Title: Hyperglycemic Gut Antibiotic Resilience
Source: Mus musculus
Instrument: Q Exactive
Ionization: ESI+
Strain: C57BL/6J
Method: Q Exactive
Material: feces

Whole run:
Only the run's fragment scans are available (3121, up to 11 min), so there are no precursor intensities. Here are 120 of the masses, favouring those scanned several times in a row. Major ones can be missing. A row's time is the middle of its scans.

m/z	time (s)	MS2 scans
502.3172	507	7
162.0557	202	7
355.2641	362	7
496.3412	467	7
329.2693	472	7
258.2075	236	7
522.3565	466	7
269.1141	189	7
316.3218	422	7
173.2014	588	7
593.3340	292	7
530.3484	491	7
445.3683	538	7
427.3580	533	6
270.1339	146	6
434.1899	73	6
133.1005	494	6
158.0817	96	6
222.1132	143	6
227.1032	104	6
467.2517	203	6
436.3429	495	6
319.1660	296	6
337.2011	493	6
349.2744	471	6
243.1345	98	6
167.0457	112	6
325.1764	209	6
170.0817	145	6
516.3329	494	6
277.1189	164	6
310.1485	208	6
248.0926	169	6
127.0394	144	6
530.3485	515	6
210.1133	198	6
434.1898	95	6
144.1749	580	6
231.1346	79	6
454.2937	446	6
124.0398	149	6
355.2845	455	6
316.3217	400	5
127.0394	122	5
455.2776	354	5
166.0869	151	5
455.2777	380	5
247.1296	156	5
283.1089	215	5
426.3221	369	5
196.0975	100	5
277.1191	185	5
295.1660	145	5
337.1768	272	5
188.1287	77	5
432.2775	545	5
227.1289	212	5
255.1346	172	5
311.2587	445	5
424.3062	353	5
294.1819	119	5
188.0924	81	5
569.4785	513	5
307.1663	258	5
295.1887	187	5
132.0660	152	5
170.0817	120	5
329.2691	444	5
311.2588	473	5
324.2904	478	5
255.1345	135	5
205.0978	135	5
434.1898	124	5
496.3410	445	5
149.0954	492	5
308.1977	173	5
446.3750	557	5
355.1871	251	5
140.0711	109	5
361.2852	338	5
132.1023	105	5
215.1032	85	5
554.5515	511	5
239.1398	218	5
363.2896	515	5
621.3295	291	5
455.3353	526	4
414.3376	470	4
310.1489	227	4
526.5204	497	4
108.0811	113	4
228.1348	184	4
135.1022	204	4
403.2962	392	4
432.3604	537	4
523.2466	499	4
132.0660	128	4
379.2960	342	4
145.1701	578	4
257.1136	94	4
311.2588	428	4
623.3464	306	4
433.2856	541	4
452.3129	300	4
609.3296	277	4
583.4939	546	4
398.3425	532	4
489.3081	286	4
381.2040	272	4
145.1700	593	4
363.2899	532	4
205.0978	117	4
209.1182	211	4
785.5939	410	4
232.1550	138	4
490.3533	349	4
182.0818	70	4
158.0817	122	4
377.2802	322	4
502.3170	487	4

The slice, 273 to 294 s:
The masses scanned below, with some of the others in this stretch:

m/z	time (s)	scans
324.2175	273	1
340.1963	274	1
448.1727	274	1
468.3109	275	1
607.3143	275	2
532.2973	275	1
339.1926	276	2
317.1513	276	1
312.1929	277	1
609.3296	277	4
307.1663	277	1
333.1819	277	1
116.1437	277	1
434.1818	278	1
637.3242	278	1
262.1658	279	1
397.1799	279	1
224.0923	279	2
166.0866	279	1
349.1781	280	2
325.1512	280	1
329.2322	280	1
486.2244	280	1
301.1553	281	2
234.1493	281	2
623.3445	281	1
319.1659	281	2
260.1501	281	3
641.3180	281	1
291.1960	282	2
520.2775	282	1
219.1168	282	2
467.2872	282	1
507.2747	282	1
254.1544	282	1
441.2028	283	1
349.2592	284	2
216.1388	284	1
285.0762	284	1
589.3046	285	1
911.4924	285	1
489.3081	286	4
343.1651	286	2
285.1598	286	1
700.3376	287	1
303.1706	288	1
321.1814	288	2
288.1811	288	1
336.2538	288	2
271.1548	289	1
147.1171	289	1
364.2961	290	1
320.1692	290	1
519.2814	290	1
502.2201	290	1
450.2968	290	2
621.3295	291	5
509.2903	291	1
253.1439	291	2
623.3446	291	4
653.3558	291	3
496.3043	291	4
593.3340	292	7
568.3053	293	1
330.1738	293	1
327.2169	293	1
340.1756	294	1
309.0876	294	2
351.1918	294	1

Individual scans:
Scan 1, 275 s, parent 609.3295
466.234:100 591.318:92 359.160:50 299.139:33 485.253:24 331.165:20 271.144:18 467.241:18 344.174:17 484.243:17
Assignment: Ion C33H45N4O7+, likely [M+H]+ of C33H44N4O7; structure open. Estimated probability 0.97. Likely class: Tetrapyrroles and derivatives.

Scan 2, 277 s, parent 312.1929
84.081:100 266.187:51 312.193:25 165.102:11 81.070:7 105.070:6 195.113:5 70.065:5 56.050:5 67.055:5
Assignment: Precursor loses CH2O2 to 266.187. Tentative formulas, best first: C15H26N3O4+ 0.82. If right, neutral C15H25N3O4, [M+H]+. Under C15H26N3O4+: assigned ions: 266.187 C14H24N3O2+, 84.081 C5H10N+.

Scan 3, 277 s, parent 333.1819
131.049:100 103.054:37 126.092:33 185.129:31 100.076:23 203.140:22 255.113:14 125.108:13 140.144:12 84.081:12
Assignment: Ion C18H25N2O4+, likely [M+H]+ of C18H24N2O4; structure open. Estimated probability 0.92. Likely class: Cinnamic acids and derivatives.

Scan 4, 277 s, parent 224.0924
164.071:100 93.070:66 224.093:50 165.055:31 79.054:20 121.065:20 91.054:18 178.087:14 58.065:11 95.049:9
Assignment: Assigned ions: 165.055 C9H9O3+, 164.071 C9H10NO2+, 121.065 C8H9O+, 93.070 C7H9+, 91.054 C7H7+, 79.054 C6H7+. Composition C11H14NO4+; not identified further. Estimated probability 1.00.

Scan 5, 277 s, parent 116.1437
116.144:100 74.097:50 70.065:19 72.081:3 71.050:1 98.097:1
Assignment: Precursor loses C3H6 to 74.097. Assigned product ions: 74.097 C4H12N+, 72.081 C4H10N+. Ion C7H18N+, likely [M+H]+ of C7H17N; structure open. Estimated probability 0.88.
Structure candidates for C7H17N [M+H]+, most likely first: Butylisopropylamine, CCCCNC(C)C: 0.17; methanidyl(dipropyl)azanium, [CH2-][NH+](CCC)CCC: 0.03; none of these: 0.80

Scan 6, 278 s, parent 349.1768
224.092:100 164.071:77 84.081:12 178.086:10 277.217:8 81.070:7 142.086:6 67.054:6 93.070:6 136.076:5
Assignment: Best formula C18H24N2O5 as [M+H]+; not identified further.

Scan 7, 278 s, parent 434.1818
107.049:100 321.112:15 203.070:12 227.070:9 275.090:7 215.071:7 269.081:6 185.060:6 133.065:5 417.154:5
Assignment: Ion C22H28NO8+, likely [M+NH4]+ of C22H24O8; structure open. Estimated probability 0.97.

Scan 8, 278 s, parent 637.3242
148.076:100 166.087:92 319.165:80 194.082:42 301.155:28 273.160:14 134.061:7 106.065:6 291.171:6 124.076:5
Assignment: Fragment formulas: 319.165 C17H23N2O4+, 166.087 C9H12NO2+, 148.076 C9H10NO+. Tentative composition C34H45N4O8+. Estimated probability 0.51.

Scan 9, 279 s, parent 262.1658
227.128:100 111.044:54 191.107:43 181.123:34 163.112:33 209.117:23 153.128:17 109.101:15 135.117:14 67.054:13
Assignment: Assigned product ions: 227.128 C12H19O4+, 191.107 C12H15O2+, 181.123 C11H17O2+, 111.044 C6H7O2+. Ion C12H24NO5+, likely [M+NH4]+ of C12H20O5; structure open. Estimated probability 0.97.

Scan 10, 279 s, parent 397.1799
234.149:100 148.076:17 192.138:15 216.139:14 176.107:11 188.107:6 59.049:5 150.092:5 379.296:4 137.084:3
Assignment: Assigned product ions: 234.149 C14H20NO2+, 216.139 C14H18NO+, 192.138 C12H18NO+, 148.076 C9H10NO+. Tentative composition C19H29N2O5S+. Estimated probability 0.56.

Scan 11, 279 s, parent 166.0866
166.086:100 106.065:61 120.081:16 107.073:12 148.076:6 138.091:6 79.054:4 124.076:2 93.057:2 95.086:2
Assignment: Precursor loses CH2O2 to 120.081, C2H4O2 to 106.065. Composition C9H12NO2+; not identified further. A better scan would help confirm this. Estimated probability 0.98.

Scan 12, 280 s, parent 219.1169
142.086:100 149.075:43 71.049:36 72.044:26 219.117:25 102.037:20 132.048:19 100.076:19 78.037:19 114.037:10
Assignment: Composition C9H19N2O2S+; not identified further. Estimated probability 0.98. Likely class: Carboxylic acids and derivatives.

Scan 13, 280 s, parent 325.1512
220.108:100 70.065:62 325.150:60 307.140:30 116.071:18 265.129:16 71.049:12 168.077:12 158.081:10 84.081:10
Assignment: Ion C14H21N4O5+, likely [M+H]+ of C14H20N4O5; structure open. Estimated probability 0.97.

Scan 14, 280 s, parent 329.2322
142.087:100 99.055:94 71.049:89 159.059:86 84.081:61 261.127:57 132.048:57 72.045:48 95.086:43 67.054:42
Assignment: Fragments with one fitting formula: 99.055 C4H7N2O+, 95.086 C7H11+, 84.081 C5H10N+, 72.045 C3H6NO+, 71.049 C4H7O+.

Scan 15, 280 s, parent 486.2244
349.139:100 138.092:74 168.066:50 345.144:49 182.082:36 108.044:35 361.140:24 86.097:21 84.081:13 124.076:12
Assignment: Fragments with one fitting formula: 168.066 C8H10NO3+, 138.092 C8H12NO+, 108.044 C6H6NO+, 86.097 C5H12N+, 84.081 C5H10N+. Tentative formulas, best first: C25H32N3O7+ 0.36.

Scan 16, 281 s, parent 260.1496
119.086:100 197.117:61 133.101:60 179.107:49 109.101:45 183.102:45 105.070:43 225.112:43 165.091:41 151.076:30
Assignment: Composition C12H22NO5+; not identified further. Estimated probability 1.00.

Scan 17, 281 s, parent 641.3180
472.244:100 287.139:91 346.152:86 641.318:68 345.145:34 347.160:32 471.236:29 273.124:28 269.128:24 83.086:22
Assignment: Fragments with one fitting formula: 83.086 C6H11+.

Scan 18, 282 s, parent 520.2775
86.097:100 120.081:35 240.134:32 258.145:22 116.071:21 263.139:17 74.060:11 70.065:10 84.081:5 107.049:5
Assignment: Composition C25H38N5O7+; not identified further. Estimated probability 0.99. Likely class: Carboxylic acids and derivatives.

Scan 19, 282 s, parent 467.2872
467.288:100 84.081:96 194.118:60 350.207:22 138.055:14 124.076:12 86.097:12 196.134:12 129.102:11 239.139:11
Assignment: Assigned product ions: 350.207 C18H28N3O4+, 194.118 C11H16NO2+, 84.081 C5H10N+. Composition C23H39N4O6+; not identified further. Estimated probability 0.97. Likely class: Carboxylic acids and derivatives.

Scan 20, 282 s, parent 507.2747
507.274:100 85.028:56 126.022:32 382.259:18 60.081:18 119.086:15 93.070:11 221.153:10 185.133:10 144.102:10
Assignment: Ion C23H43N2O8S+, likely [M+H]+ of C23H42N2O8S; structure open. Estimated probability 0.76.
Structure candidates for C23H42N2O8S [M+H]+, most likely first: C[N+](C)(C)CC(CC(=O)[O-])OC(=O)CCCCCCCC=CCCCC(=O)NCCS(=O)(=O)O (in silico): 0.11; none of these: 0.89

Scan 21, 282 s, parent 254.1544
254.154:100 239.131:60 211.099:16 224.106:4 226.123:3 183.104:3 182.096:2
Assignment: Ion C17H20NO+, likely [M+H]+ of C17H19NO; structure open. Estimated probability 0.72.

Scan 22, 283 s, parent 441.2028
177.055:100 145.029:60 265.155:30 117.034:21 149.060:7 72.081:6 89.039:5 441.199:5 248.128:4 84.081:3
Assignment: Level 3: C24H28N2O6 | [M+H]+ | Diferuloyl putrescine or isomer | COc1cc(C=CC(=O)NCCCCNC(=O)C=Cc2ccc(O)c(OC)c2)ccc1O

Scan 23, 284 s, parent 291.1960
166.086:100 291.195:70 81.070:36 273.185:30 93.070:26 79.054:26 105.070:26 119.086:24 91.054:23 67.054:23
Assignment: Precursor loses H2O to 273.185. Composition C18H27O3+; not identified further. Estimated probability 0.97.

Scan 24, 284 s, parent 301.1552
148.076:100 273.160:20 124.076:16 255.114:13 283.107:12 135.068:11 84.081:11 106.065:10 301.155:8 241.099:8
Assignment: Assigned ions: 273.160 C16H21N2O2+, 255.114 C15H15N2O2+, 148.076 C9H10NO+, 124.076 C7H10NO+, 106.065 C7H8N+, 84.081 C5H10N+. Composition C17H21N2O3+; not identified further. Estimated probability 1.00.

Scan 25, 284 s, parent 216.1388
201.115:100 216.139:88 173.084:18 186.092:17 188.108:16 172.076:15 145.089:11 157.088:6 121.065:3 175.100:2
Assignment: Composition C14H18NO+; not identified further. Estimated probability 0.98.

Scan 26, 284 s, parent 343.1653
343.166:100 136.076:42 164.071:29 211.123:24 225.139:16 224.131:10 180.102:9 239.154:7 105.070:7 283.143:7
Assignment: Composition C19H23N2O4+; not identified further. Possibly formed in the source. Estimated probability 0.94.

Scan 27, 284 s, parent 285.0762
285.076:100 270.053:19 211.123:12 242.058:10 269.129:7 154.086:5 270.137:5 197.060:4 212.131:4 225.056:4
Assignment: Precursor loses C2H4O2 to 225.056. Assigned product ions: 225.056 C14H9O3+, 197.060 C13H9O2+. Composition C16H13O5+; not identified further.

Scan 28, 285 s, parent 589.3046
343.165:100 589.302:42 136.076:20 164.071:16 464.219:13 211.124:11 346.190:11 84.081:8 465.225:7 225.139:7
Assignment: Fragment formulas: 464.219 C26H30N3O5+, 343.165 C19H23N2O4+, 211.124 C14H15N2+, 164.071 C9H10NO2+, 136.076 C8H10NO+, 84.081 C5H10N+. Tentatively C=CC1=C(C)C(CC2=NC(=Cc3[nH]c(CC4NC(=O)C(C)=C4CC)c(C)c3CCC(=O)O)C(CCC(=O)O)=C2C)NC1=O (C33H40N4O6, [M+H]+). Estimated probability 0.62.
Structure candidates for C33H40N4O6 [M+H]+, most likely first: C=CC1=C(C)C(CC2=NC(=Cc3[nH]c(CC4NC(=O)C(C)=C4CC)c(C)c3CCC(=O)O)C(CCC(=O)O)=C2C)NC1=O: 0.62; none of these: 0.38

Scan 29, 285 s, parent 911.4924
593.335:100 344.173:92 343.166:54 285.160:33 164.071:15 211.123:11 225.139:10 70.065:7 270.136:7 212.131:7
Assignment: Fragments with one fitting formula: 70.065 C4H8N+.

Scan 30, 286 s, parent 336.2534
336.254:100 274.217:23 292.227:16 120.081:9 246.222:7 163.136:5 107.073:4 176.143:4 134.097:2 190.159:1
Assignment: Fragment formulas: 292.227 C18H30NO2+, 274.217 C18H28NO+. Composition C20H34NO3+; not identified further. Estimated probability 0.99.

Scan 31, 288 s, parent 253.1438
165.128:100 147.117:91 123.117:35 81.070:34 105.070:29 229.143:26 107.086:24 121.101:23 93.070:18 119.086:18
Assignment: Fragment formulas: 165.128 C11H17O+, 147.117 C11H15+, 123.117 C9H15+. Composition C14H21O4+; not identified further. Estimated probability 0.99.

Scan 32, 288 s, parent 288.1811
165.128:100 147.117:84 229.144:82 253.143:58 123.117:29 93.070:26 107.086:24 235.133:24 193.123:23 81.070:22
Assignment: Ion C14H26NO5+, likely [M+NH4]+ of C14H22O5; structure open. Estimated probability 0.98.

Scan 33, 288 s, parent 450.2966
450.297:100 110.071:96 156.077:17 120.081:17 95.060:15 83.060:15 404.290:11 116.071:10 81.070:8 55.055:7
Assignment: Ion C24H40N3O5+, likely [M+H]+ of C24H39N3O5; structure open. Estimated probability 0.76. Likely class: Carboxylic acids and derivatives.

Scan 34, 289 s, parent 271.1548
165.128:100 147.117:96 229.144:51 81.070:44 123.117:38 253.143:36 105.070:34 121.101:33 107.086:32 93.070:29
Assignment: Elutes with scan 32, and the two masses fit one molecule, C14H22O5, as [M+NH4]+ there and [M+H]+ here. So this ion is probably C14H23O5+.

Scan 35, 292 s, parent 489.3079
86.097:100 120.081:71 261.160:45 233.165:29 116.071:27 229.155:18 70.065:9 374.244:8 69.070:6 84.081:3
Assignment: Ion C26H41N4O5+, likely [M+H]+ of C26H40N4O5; structure open. Estimated probability 1.00. Likely class: Polypeptides.
Structure candidates for C26H40N4O5 [M+H]+, most likely first: CCC(C)C(N)C(=O)NC(Cc1ccccc1)C(=O)NC(C(=O)N1CCCC1C(=O)O)C(C)CC (in silico): 0.09; CCC(C)C(N)C(=O)NC(Cc1ccccc1)C(=O)NC(CC(C)C)C(=O)N1CCCC1C(=O)O (in silico): 0.03; CCC(C)C(NC(=O)C(Cc1ccccc1)NC(=O)C(N)CC(C)C)C(=O)N1CCCC1C(=O)O (in silico): 0.03; none of these: 0.85

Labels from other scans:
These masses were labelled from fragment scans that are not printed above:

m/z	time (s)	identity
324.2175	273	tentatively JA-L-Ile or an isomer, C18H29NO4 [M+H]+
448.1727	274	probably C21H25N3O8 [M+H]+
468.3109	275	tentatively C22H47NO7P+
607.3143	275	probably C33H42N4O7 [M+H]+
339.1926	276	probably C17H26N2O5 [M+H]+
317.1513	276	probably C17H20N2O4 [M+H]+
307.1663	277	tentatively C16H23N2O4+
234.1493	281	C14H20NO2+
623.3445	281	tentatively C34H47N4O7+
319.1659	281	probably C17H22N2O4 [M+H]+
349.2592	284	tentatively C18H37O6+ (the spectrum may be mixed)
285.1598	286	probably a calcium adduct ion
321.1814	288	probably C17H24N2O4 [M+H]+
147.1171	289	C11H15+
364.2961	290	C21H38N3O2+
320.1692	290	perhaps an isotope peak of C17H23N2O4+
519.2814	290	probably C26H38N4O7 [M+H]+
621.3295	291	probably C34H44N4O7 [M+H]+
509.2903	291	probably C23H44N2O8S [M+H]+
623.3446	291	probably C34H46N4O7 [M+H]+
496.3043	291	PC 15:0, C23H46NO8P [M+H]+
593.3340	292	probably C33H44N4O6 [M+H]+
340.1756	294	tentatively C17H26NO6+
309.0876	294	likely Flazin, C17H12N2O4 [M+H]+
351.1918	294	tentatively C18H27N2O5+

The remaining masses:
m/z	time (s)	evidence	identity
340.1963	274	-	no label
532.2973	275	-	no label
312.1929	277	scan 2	no label
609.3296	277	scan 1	probably C33H44N4O7 [M+H]+
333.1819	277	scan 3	probably C18H24N2O4 [M+H]+
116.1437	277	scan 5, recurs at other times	probably C7H17N [M+H]+ (perhaps background, or a peak's tail)
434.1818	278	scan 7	probably C22H24O8 [M+NH4]+
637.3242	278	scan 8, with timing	probably [2M+H]+ of the molecule that gives 319.1659 (C17H22N2O4)
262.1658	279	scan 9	probably C12H20O5 [M+NH4]+
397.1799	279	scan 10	tentatively C19H29N2O5S+
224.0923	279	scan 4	C11H14NO4+
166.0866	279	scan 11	probably C9H12NO2+
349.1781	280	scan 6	probably C18H24N2O5 [M+H]+
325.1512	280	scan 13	probably C14H20N4O5 [M+H]+
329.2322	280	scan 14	no label
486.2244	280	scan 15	no label
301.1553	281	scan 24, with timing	probably [M+H-H2O]+ of the molecule that gives 319.1659 (C17H22N2O4)
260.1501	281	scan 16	C12H22NO5+
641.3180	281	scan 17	no label
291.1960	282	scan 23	C18H27O3+
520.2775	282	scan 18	C25H38N5O7+
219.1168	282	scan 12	C9H19N2O2S+
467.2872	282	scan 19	C23H39N4O6+
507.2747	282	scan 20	probably C23H42N2O8S [M+H]+
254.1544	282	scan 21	probably C17H19NO [M+H]+
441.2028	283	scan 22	tentatively Diferuloyl putrescine or an isomer, C24H28N2O6 [M+H]+
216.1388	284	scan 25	C14H18NO+
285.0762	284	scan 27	probably C16H13O5+
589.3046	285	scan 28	tentatively C=CC1=C(C)C(CC2=NC(=Cc3[nH]c(CC4NC(=O)C(C)=C4CC)c(C)c3CCC(=O)O)C(CCC(=O)O)=C2C)NC1=O, C33H40N4O6 [M+H]+
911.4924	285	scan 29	no label
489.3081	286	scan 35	probably C26H40N4O5 [M+H]+
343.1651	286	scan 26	probably C19H23N2O4+
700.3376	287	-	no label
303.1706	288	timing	probably [M+H-H2O]+ of the molecule that gives 321.1814 (C17H24N2O4)
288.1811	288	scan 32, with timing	probably [M+NH4]+ of the molecule that gives 271.1548 (C14H22O5)
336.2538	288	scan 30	C20H34NO3+
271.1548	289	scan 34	probably C14H22O5 [M+H]+
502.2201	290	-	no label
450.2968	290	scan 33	probably C24H39N3O5 [M+H]+
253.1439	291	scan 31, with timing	probably [M+H-H2O]+ of the molecule that gives 271.1548 (C14H22O5)
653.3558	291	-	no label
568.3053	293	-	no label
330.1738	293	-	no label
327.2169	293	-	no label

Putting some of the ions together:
- At 281 s, 3 masses probably come from one molecule, C17H22N2O4: 319.1659 [M+H]+, 301.1553 [M+H-H2O]+ and 637.3242 [2M+H]+.
- At 288 s, 2 masses probably come from one molecule, C17H24N2O4: 321.1814 [M+H]+ and 303.1706 [M+H-H2O]+.
- At 289 s, 3 masses probably come from one molecule, C14H22O5: 271.1548 [M+H]+, 288.1811 [M+NH4]+ and 253.1439 [M+H-H2O]+.